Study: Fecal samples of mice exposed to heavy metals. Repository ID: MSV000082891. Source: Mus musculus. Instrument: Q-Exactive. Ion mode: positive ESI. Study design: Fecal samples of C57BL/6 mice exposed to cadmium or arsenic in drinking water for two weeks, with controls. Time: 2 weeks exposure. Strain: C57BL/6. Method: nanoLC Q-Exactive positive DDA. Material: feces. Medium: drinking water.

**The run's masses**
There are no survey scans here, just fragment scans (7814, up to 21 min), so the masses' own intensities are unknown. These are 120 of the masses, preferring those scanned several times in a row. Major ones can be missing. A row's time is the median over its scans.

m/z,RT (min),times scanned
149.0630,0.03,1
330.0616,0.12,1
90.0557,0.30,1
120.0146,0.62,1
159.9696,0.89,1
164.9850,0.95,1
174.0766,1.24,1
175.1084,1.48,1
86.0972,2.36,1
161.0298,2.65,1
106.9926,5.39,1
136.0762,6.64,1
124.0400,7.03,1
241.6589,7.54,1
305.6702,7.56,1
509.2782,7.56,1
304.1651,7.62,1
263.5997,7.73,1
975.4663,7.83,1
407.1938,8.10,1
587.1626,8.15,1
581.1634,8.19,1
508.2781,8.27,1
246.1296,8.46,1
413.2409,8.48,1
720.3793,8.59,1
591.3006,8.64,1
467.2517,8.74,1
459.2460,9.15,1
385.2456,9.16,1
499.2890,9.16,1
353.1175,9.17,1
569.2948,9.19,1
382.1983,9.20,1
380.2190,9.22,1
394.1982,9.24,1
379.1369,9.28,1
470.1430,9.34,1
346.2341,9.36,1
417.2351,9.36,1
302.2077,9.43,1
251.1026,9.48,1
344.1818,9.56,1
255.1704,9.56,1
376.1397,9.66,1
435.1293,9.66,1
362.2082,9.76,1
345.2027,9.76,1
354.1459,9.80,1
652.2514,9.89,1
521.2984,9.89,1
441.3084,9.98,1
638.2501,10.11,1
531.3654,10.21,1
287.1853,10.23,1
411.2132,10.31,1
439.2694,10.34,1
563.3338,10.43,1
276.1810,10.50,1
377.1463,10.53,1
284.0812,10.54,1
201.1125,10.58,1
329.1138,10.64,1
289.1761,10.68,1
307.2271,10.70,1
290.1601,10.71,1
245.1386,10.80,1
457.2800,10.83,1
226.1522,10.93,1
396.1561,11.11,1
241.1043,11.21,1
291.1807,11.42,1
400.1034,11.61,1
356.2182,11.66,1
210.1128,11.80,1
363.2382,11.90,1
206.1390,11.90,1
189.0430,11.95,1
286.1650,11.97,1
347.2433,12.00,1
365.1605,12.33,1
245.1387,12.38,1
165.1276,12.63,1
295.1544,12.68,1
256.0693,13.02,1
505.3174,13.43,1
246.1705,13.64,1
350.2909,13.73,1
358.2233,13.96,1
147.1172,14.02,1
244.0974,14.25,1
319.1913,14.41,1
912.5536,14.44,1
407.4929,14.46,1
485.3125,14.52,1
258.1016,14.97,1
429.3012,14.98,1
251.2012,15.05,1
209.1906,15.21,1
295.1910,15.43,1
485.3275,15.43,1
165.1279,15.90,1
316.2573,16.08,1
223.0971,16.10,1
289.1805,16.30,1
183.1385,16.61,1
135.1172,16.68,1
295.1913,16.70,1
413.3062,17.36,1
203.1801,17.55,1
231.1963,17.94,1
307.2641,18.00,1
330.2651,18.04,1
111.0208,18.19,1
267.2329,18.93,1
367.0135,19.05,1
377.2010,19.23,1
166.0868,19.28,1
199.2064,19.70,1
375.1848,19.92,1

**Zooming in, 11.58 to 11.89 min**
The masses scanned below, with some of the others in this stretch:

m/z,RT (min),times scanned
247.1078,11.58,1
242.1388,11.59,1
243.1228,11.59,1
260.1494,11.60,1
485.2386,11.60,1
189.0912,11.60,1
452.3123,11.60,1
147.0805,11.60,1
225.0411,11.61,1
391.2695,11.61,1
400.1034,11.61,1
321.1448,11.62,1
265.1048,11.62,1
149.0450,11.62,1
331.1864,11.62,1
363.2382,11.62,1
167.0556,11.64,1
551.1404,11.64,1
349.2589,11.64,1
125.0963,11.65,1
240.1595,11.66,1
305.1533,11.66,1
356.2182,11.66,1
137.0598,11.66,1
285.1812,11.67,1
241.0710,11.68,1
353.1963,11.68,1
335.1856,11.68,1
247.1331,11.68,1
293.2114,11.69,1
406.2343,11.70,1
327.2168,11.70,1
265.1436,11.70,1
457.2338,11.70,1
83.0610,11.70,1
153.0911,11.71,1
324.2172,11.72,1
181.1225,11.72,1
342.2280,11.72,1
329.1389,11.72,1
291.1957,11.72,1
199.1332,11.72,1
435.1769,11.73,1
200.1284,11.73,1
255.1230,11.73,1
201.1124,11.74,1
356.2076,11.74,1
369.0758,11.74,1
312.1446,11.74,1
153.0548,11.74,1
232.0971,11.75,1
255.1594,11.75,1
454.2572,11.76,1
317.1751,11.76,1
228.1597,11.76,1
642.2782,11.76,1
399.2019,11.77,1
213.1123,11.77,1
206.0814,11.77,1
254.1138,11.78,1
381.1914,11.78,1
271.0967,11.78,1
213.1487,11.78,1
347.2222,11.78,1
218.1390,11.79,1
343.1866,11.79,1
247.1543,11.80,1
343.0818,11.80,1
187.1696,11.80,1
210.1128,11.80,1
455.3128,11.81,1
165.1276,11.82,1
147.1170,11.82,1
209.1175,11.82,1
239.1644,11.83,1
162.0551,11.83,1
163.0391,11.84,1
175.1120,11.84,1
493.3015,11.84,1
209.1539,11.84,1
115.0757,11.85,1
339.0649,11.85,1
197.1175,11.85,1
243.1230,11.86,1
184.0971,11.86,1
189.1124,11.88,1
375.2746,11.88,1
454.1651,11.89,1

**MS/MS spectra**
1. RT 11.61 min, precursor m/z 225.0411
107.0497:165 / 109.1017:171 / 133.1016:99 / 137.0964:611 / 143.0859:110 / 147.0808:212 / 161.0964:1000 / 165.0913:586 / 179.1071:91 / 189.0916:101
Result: By mass alone: 107.0497 C7H7O+.

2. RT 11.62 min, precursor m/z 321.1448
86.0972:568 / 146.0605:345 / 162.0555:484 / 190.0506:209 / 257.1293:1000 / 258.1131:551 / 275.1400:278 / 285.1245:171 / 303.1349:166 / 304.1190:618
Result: Ion C16H21N2O5+, likely [M+H]+ of C16H20N2O5; structure open. A better scan would help confirm this.
Peak formulas, by exact mass:
  86.0972 = C5H12N+
  146.0605 = C9H8NO+
  162.0555 = C9H8NO2+
  190.0506 = C10H8NO3+
  257.1293 = C15H17N2O2+ loss of CH2O2 + H2O
  258.1131 = C15H16NO3+ loss of CH5NO2
  275.1400 = C15H19N2O3+ loss of CH2O2
  285.1245 = C16H17N2O3+ loss of 2 H2O
  303.1349 = C16H19N2O4+ loss of H2O
  304.1190 = C16H18NO5+ loss of NH3

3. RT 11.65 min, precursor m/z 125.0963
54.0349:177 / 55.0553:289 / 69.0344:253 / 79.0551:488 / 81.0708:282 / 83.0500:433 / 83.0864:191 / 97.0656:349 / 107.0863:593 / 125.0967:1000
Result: Ion C8H13O+, likely [M+H]+ of C8H12O; structure open.
Structure candidates for C8H12O [M+H]+, most likely first:
  0.05 2,4-dimethylcyclohex-2-en-1-one, CC1=CC(C)CCC1=O
  0.05 3,4-dimethylcyclohex-2-en-1-one, CC1=CC(=O)CCC1C
  0.03 1-(5-methylcyclopenten-1-yl)ethanone, CC(=O)C1=CCCC1C
  0.03 2,3-Dimethyl-2-cyclohexen-1-one, CC1=C(C)C(=O)CCC1
  0.84 something else
Peak formulas, by exact mass:
  55.0553 = C4H7+ loss of C4H6O
  69.0344 = C4H5O+ loss of C4H8
  79.0551 = C6H7+ loss of C2H6O
  81.0708 = C6H9+ loss of C2H4O
  83.0500 = C5H7O+ loss of C3H6
  83.0864 = C6H11+ loss of C2H2O
  97.0656 = C6H9O+ loss of C2H4
  107.0863 = C8H11+ loss of H2O
  125.0967 = C8H13O+ (precursor)

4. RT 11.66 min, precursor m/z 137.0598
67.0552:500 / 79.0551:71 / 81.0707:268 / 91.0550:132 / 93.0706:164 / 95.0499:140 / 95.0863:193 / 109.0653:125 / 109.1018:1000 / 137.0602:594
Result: Composition C8H9O2+; not identified further.
Peak formulas, by exact mass:
  67.0552 = C5H7+ loss of C3H2O2
  79.0551 = C6H7+ loss of C2H2O2
  81.0707 = C6H9+ loss of C2O2
  91.0550 = C7H7+ loss of CH2O2
  93.0706 = C7H9+ loss of CO2
  95.0499 = C6H7O+ loss of C2H2O
  109.0653 = C7H9O+ loss of CO
  137.0602 = C8H9O2+ (precursor)

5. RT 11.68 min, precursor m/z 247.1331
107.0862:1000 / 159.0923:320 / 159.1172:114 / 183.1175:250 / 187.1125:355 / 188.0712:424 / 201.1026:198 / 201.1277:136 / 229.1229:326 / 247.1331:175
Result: Ion formula probably C15H19O3+.
Peak formulas, by exact mass:
  107.0862 = C8H11+
  159.1172 = C12H15+ loss of C3H4O3
  183.1175 = C14H15+ loss of CH2O2 + H2O
  187.1125 = C13H15O+ loss of C2H4O2
  201.1277 = C14H17O+ loss of CH2O2
  229.1229 = C15H17O2+ loss of H2O
  247.1331 = C15H19O3+ (precursor)

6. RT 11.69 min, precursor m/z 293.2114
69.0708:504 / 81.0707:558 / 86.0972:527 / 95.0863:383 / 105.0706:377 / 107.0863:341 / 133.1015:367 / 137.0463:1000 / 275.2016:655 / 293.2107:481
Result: Precursor loses H2O to 275.2016. By mass alone: 133.1015 C10H13+, 107.0863 C8H11+, 105.0706 C8H9+, 95.0863 C7H11+, 86.0972 C5H12N+, 81.0707 C6H9+, 69.0708 C5H9+. Commonly read as 86.0972 (leucine or isoleucine immonium), though other structures fit.

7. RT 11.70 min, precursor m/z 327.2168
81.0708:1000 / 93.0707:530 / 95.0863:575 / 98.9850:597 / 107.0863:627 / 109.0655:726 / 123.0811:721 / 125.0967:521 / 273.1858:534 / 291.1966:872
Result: Precursor loses 2 H2O to 291.1966, 3 H2O to 273.1858. By mass alone: 123.0811 C8H11O+, 109.0655 C7H9O+, 107.0863 C8H11+, 95.0863 C7H11+, 93.0707 C7H9+, 81.0708 C6H9+.

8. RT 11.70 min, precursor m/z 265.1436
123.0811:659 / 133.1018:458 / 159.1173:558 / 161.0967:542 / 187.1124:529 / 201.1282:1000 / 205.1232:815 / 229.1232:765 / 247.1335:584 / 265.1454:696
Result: Precursor loses H2O to 247.1335, 2 H2O to 229.1232, C2H4O2 to 205.1232, CH2O2 + H2O to 201.1282. By mass alone: 159.1173 C12H15+, 133.1018 C10H13+.

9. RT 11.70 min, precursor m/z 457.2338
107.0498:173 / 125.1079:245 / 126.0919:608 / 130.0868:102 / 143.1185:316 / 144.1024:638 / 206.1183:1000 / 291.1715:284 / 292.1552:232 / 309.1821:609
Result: Ion formula probably C25H33N2O6+.
Structure candidates for C25H32N2O6 [M+H]+, most likely first:
  0.12 O=C(O)CCCN(CCCNC(=O)CCc1ccc(O)cc1)C(=O)CCc1ccc(O)cc1 (in silico)
  0.88 something else
Peak formulas, by exact mass:
  107.0498 = C7H7O+
  125.1079 = C7H13N2+
  126.0919 = C7H12NO+
  130.0868 = C6H12NO2+
  143.1185 = C7H15N2O+
  144.1024 = C7H14NO2+
  206.1183 = C12H16NO2+
  291.1715 = C16H23N2O3+
  292.1552 = C16H22NO4+
  309.1821 = C16H25N2O4+

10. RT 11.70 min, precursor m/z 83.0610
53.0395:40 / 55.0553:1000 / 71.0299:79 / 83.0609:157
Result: Ion C4H7N2+, likely [M+H]+ of C4H6N2; structure open.

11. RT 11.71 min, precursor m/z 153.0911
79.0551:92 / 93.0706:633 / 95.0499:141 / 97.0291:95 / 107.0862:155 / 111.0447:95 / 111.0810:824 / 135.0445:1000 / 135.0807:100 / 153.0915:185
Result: Composition C9H13O2+; not identified further.
Peak formulas, by exact mass:
  79.0551 = C6H7+ loss of C3H6O2
  93.0706 = C7H9+ loss of C2H4O2
  95.0499 = C6H7O+ loss of C3H6O
  97.0291 = C5H5O2+ loss of C4H8
  107.0862 = C8H11+ loss of CH2O2
  111.0447 = C6H7O2+ loss of C3H6
  111.0810 = C7H11O+ loss of C2H2O
  135.0807 = C9H11O+ loss of H2O
  153.0915 = C9H13O2+ (precursor)

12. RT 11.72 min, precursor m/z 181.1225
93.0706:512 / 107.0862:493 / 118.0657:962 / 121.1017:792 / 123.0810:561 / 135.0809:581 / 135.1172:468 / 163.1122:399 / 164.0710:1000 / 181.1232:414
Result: Composition C11H17O2+; not identified further.
Peak formulas, by exact mass:
  93.0706 = C7H9+ loss of C4H8O2
  107.0862 = C8H11+ loss of C3H6O2
  121.1017 = C9H13+ loss of C2H4O2
  123.0810 = C8H11O+ loss of C3H6O
  135.0809 = C9H11O+ loss of C2H6O
  135.1172 = C10H15+ loss of CH2O2
  163.1122 = C11H15O+ loss of H2O
  181.1232 = C11H17O2+ (precursor)

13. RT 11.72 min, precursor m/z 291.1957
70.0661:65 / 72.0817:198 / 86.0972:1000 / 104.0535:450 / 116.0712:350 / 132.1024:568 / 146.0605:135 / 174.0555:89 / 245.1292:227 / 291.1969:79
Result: By mass alone: 86.0972 C5H12N+, 72.0817 C4H10N+, 70.0661 C4H8N+. Commonly read as 86.0972 (leucine or isoleucine immonium), though other structures fit.

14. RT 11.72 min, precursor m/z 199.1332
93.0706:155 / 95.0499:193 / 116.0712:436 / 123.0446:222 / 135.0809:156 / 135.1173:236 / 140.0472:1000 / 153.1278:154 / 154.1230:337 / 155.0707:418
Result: Precursor loses CH2O2 to 153.1278, CH2O2 + H2O to 135.1173. By mass alone: 135.1173 C10H15+, 95.0499 C6H7O+, 93.0706 C7H9+.

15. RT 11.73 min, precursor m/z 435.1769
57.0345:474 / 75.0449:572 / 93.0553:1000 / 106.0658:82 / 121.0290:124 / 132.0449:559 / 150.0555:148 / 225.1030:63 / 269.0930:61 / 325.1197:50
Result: Ion formula probably C21H27N2O8+.
Structure candidates for C21H26N2O8 [M+H]+, most likely first:
  0.18 O=C(Nc1ccc(Cc2ccc(NC(=O)OCC(O)CO)cc2)cc1)OCC(O)CO (in silico)
  0.82 something else
Peak formulas, by exact mass:
  57.0345 = C3H5O+
  75.0449 = C3H7O2+
  93.0553 = C3H9O3+
  106.0658 = C7H8N+
  121.0290 = C7H5O2+
  132.0449 = C8H6NO+
  150.0555 = C8H8NO2+
  225.1030 = C14H13N2O+
  269.0930 = C15H13N2O3+
  325.1197 = C18H17N2O4+

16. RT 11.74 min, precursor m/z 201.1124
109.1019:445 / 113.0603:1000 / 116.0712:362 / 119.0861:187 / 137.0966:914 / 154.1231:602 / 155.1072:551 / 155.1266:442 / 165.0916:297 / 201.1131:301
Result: Precursor loses 2 H2O to 165.0916, CH2O2 to 155.1072, CH2O2 + H2O to 137.0966. By mass alone: 113.0603 C6H9O2+, 109.1019 C8H13+.

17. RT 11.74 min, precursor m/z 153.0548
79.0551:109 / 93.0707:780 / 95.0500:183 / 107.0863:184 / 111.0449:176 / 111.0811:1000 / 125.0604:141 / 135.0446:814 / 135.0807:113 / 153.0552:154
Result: Composition C8H9O3+; not identified further.
Peak formulas, by exact mass:
  79.0551 = C6H7+ loss of C2H2O3
  95.0500 = C6H7O+ loss of C2H2O2
  111.0449 = C6H7O2+ loss of C2H2O
  125.0604 = C7H9O2+ loss of CO
  135.0446 = C8H7O2+ loss of H2O
  153.0552 = C8H9O3+ (precursor)

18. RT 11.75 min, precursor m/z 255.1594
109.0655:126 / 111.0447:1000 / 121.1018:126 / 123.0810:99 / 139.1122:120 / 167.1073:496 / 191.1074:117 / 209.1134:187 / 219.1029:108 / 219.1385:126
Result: Ion C14H23O4+, likely [M+H]+ of C14H22O4; structure open.
Peak formulas, by exact mass:
  109.0655 = C7H9O+
  111.0447 = C6H7O2+
  121.1018 = C9H13+
  123.0810 = C8H11O+
  139.1122 = C9H15O+
  167.1073 = C10H15O2+ loss of C4H8O2
  191.1074 = C12H15O2+
  219.1385 = C14H19O2+ loss of 2 H2O

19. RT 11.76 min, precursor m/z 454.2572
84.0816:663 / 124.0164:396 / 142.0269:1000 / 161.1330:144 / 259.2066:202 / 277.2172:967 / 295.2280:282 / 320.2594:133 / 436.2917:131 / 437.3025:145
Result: By mass alone: 161.1330 C12H17+, 84.0816 C5H10N+. Commonly read as 84.0816 (lysine or pipecolate immonium), though other structures fit. Formula candidates: C20H41NO8P+ 0.33.

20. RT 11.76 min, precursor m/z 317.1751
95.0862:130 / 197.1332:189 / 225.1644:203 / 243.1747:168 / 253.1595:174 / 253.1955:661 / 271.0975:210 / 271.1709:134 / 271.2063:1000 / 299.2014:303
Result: Composition C19H25O4+; not identified further. Another ion of the same compound would help confirm this.

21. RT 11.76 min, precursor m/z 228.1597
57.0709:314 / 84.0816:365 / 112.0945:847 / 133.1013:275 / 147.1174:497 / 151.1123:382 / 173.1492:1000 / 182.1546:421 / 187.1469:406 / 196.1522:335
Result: Ion C12H22NO3+, likely [M+H]+ of C12H21NO3; structure open. A better scan would help confirm this.
Peak formulas, by exact mass:
  57.0709 = C4H9+
  84.0816 = C5H10N+
  133.1013 = C10H13+
  147.1174 = C11H15+
  151.1123 = C10H15O+ loss of C2H7NO2
  182.1546 = C11H20NO+ loss of CH2O2

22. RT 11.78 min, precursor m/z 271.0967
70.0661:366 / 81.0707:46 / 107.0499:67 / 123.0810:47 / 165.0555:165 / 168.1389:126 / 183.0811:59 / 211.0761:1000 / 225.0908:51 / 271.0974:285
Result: Precursor loses C2H4O2 to 211.0761. By mass alone: 107.0499 C7H7O+, 70.0661 C4H8N+. Commonly read as 70.0661 (proline immonium), though other structures fit.

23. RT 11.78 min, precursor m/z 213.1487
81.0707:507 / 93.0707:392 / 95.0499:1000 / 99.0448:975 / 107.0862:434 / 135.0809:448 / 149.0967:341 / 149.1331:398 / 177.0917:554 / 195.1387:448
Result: Ion C12H21O3+, likely [M+H]+ of C12H20O3; structure open.
Peak formulas, by exact mass:
  81.0707 = C6H9+
  93.0707 = C7H9+
  95.0499 = C6H7O+
  99.0448 = C5H7O2+
  107.0862 = C8H11+
  135.0809 = C9H11O+
  149.0967 = C10H13O+
  149.1331 = C11H17+ loss of CH2O2 + H2O
  195.1387 = C12H19O2+ loss of H2O

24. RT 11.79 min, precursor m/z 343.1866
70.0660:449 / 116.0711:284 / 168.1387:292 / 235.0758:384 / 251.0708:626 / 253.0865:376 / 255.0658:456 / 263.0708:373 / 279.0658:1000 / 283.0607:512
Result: Ion formula probably C16H27N2O6+. A better scan would help confirm this. Some main peaks are unassigned, so the spectrum may be mixed.

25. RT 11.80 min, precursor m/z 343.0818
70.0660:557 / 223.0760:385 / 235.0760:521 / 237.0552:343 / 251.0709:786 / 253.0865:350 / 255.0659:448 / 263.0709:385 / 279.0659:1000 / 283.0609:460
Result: Precursor loses C2H4O2 to 283.0609, CH2O2 + H2O to 279.0659. By mass alone: 70.0660 C4H8N+. Commonly read as 70.0660 (proline immonium), though other structures fit. Formula candidates: C10H19N2O9S+ 0.17.

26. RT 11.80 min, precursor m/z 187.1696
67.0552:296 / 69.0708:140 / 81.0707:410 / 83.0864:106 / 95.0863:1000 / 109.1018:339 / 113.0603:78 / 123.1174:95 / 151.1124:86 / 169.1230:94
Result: Ion C11H23O2+, likely [M+H]+ of C11H22O2; structure open.
Peak formulas, by exact mass:
  67.0552 = C5H7+
  69.0708 = C5H9+
  81.0707 = C6H9+
  83.0864 = C6H11+
  95.0863 = C7H11+
  109.1018 = C8H13+
  123.1174 = C9H15+

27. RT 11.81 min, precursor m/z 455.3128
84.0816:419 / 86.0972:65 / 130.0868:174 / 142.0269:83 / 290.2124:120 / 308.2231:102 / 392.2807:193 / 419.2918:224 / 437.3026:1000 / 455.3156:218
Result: Ion C24H43N2O6+, likely [M+H]+ of C24H42N2O6; structure open.
Peak formulas, by exact mass:
  84.0816 = C5H10N+
  86.0972 = C5H12N+
  130.0868 = C6H12NO2+
  290.2124 = C18H28NO2+
  308.2231 = C18H30NO3+
  392.2807 = C23H38NO4+ loss of CH5NO2
  419.2918 = C24H39N2O4+ loss of 2 H2O
  437.3026 = C24H41N2O5+ loss of H2O
  455.3156 = C24H43N2O6+ (precursor)

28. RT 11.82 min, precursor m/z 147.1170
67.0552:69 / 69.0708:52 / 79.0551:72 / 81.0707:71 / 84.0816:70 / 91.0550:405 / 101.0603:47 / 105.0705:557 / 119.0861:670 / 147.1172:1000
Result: Precursor loses C2H4 to 119.0861, C3H6 to 105.0705, C4H8 to 91.0550, C5H8 to 79.0551. By mass alone: 119.0861 C9H11+, 105.0705 C8H9+, 91.0550 C7H7+, 81.0707 C6H9+, 79.0551 C6H7+, 69.0708 C5H9+, 67.0552 C5H7+. Commonly read as 91.0550 (benzyl or tropylium), though other structures fit.

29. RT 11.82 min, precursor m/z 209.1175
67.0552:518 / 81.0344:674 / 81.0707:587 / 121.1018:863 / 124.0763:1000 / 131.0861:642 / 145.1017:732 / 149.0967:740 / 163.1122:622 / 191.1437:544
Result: Composition C12H17O3+; not identified further.
Peak formulas, by exact mass:
  67.0552 = C5H7+
  81.0344 = C5H5O+
  81.0707 = C6H9+
  121.1018 = C9H13+ loss of C3H4O3
  131.0861 = C10H11+ loss of C2H6O3
  145.1017 = C11H13+ loss of CH2O2 + H2O
  149.0967 = C10H13O+ loss of C2H4O2
  163.1122 = C11H15O+ loss of CH2O2

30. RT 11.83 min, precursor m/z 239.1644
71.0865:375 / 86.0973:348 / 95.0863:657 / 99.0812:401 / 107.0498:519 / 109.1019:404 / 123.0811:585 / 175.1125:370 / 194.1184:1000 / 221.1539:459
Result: Precursor loses H2O to 221.1539. By mass alone: 109.1019 C8H13+, 107.0498 C7H7O+, 99.0812 C6H11O+, 95.0863 C7H11+, 86.0973 C5H12N+, 71.0865 C5H11+. Commonly read as 86.0973 (leucine or isoleucine immonium), though other structures fit.

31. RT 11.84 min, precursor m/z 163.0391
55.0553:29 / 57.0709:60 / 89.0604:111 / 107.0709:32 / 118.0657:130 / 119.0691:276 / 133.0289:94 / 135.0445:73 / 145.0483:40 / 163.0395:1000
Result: Ion formula probably C9H7O3+. A better scan would help confirm this.

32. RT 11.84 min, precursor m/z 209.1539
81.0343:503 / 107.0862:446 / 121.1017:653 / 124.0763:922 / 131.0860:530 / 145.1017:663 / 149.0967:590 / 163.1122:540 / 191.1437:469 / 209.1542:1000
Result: Ion C13H21O2+, likely [M+H]+ of C13H20O2; structure open.
Structure candidates for C13H20O2 [M+H]+, most likely first:
  0.07 C=CCOC(=O)C=CC=CCCCCC (in silico)
  0.93 something else
Peak formulas, by exact mass:
  81.0343 = C5H5O+
  107.0862 = C8H11+
  121.1017 = C9H13+ loss of C4H8O2
  131.0860 = C10H11+
  145.1017 = C11H13+
  149.0967 = C10H13O+ loss of C3H8O
  163.1122 = C11H15O+ loss of C2H6O
  191.1437 = C13H19O+ loss of H2O
  209.1542 = C13H21O2+ (precursor)

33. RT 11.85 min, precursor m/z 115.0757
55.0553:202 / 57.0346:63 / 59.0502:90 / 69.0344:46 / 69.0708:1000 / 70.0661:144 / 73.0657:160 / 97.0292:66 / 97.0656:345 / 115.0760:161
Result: Precursor loses H2O to 97.0656, C2H2O to 73.0657, CH2O2 to 69.0708, C2H4O2 to 55.0553. By mass alone: 97.0656 C6H9O+, 73.0657 C4H9O+, 70.0661 C4H8N+, 69.0708 C5H9+, 59.0502 C3H7O+, 57.0346 C3H5O+, 55.0553 C4H7+.

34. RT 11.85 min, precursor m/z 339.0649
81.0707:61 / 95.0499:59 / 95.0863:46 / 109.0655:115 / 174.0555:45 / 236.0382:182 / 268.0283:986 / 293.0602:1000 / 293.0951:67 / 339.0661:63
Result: Ion C14H15N2O6S+, likely [M+H]+ of C14H14N2O6S; structure open.
Peak formulas, by exact mass:
  81.0707 = C6H9+
  95.0499 = C6H7O+
  95.0863 = C7H11+
  109.0655 = C7H9O+
  174.0555 = C10H8NO2+
  236.0382 = C11H10NO3S+
  268.0283 = C11H10NO5S+ loss of C3H5NO
  293.0602 = C13H13N2O4S+ loss of CH2O2
  339.0661 = C14H15N2O6S+ (precursor)

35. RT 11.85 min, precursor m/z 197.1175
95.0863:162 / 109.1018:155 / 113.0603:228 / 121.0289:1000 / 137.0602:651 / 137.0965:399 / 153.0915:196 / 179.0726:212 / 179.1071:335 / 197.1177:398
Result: Ion C11H17O3+, likely [M+H]+ of C11H16O3; structure open.
Peak formulas, by exact mass:
  95.0863 = C7H11+
  109.1018 = C8H13+ loss of C3H4O3
  113.0603 = C6H9O2+ loss of C5H8O
  137.0602 = C8H9O2+ loss of C3H8O
  137.0965 = C9H13O+ loss of C2H4O2
  153.0915 = C9H13O2+ loss of C2H4O
  179.1071 = C11H15O2+ loss of H2O
  197.1177 = C11H17O3+ (precursor)

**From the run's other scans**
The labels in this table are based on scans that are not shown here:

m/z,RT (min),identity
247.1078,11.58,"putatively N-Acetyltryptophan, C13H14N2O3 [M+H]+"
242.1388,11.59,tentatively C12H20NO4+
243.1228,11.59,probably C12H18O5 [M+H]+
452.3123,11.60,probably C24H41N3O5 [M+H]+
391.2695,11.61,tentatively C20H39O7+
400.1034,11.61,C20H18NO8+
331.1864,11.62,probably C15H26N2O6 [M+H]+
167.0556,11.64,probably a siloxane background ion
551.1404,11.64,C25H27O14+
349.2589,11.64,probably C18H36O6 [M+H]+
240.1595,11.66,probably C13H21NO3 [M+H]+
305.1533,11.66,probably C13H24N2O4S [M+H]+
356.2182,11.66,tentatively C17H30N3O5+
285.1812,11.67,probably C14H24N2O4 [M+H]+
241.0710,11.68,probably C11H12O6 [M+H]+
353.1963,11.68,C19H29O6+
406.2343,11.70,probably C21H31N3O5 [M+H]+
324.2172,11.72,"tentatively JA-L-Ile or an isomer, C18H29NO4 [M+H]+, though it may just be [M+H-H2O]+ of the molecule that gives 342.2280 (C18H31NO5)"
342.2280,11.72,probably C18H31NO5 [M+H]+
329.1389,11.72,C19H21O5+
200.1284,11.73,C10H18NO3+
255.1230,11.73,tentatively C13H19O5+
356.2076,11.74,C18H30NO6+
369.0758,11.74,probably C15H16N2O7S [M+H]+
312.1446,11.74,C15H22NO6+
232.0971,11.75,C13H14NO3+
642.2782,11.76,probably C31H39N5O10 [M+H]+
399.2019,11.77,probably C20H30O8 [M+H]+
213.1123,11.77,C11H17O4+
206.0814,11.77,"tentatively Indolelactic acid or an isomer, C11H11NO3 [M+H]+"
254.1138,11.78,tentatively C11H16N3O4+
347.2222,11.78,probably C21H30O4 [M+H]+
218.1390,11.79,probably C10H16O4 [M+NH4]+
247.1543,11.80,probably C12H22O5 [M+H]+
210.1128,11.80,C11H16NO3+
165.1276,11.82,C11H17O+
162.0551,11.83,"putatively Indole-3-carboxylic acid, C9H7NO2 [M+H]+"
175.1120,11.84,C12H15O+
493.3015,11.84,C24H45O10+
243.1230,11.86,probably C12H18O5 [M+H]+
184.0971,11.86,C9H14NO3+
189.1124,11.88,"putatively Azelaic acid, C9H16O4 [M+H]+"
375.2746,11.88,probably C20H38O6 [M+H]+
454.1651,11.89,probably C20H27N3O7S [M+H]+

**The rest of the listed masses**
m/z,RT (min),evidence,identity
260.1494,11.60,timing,probably [M+NH4]+ of the molecule that gives 243.1228 (C12H18O5)
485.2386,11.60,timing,probably [2M+H]+ of the molecule that gives 243.1228 (C12H18O5)
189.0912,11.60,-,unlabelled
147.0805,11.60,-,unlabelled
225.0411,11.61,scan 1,unlabelled
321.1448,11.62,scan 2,probably C16H20N2O5 [M+H]+
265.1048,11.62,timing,probably [M+Na]+ of the molecule that gives 243.1228 (C12H18O5)
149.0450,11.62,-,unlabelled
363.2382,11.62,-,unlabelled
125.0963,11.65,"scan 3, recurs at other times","probably C8H12O [M+H]+ (perhaps background, or a peak's tail)"
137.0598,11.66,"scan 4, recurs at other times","C8H9O2+ (perhaps background, or a peak's tail)"
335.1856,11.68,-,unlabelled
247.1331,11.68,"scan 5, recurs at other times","tentatively C15H19O3+ (perhaps background, or a peak's tail)"
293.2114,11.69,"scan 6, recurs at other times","unlabelled (perhaps background, or a peak's tail)"
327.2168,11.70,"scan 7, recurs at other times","unlabelled (perhaps background, or a peak's tail)"
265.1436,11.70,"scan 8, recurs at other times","unlabelled (perhaps background, or a peak's tail)"
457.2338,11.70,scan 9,tentatively C25H33N2O6+
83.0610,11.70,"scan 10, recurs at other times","probably C4H6N2 [M+H]+ (perhaps background, or a peak's tail)"
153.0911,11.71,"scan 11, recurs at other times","C9H13O2+ (perhaps background, or a peak's tail)"
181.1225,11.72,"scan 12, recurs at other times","C11H17O2+ (perhaps background, or a peak's tail)"
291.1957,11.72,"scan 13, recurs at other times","unlabelled (perhaps background, or a peak's tail)"
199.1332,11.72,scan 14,unlabelled
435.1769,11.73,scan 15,tentatively C21H27N2O8+
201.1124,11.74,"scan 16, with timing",probably [M+H]+ of the molecule that gives 218.1390 (C10H16O4)
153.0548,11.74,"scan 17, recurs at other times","C8H9O3+ (perhaps background, or a peak's tail)"
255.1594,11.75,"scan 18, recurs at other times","probably C14H22O4 [M+H]+ (perhaps background, or a peak's tail)"
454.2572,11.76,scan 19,unlabelled
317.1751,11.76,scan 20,probably C19H25O4+
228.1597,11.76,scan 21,probably C12H21NO3 [M+H]+
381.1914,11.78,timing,probably [M+H-H2O]+ of the molecule that gives 399.2019 (C20H30O8)
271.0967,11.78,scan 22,unlabelled
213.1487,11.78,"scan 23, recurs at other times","probably C12H20O3 [M+H]+ (perhaps background, or a peak's tail)"
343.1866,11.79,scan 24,tentatively C16H27N2O6+ (the spectrum may be mixed)
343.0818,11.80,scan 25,unlabelled
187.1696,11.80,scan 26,probably C11H22O2 [M+H]+
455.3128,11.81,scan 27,probably C24H42N2O6 [M+H]+
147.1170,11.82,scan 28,unlabelled
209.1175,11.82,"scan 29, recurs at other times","C12H17O3+ (perhaps background, or a peak's tail)"
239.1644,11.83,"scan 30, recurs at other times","unlabelled (perhaps background, or a peak's tail)"
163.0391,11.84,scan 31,tentatively C9H7O3+
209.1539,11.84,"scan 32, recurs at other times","probably C13H20O2 [M+H]+ (perhaps background, or a peak's tail)"
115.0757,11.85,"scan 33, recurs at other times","unlabelled (perhaps background, or a peak's tail)"
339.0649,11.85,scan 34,probably C14H14N2O6S [M+H]+
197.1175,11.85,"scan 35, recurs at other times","probably C11H16O3 [M+H]+ (perhaps background, or a peak's tail)"

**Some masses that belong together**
- At 11.59 min, 4 masses probably come from one molecule, C12H18O5: 243.1228 [M+H]+, 265.1048 [M+Na]+, 260.1494 [M+NH4]+ and 485.2386 [2M+H]+.
- At 11.77 min, 2 masses probably come from one molecule, C20H30O8: 399.2019 [M+H]+ and 381.1914 [M+H-H2O]+.
- At 11.79 min, 2 masses probably come from one molecule, C10H16O4: 218.1390 [M+NH4]+ and 201.1124 [M+H]+.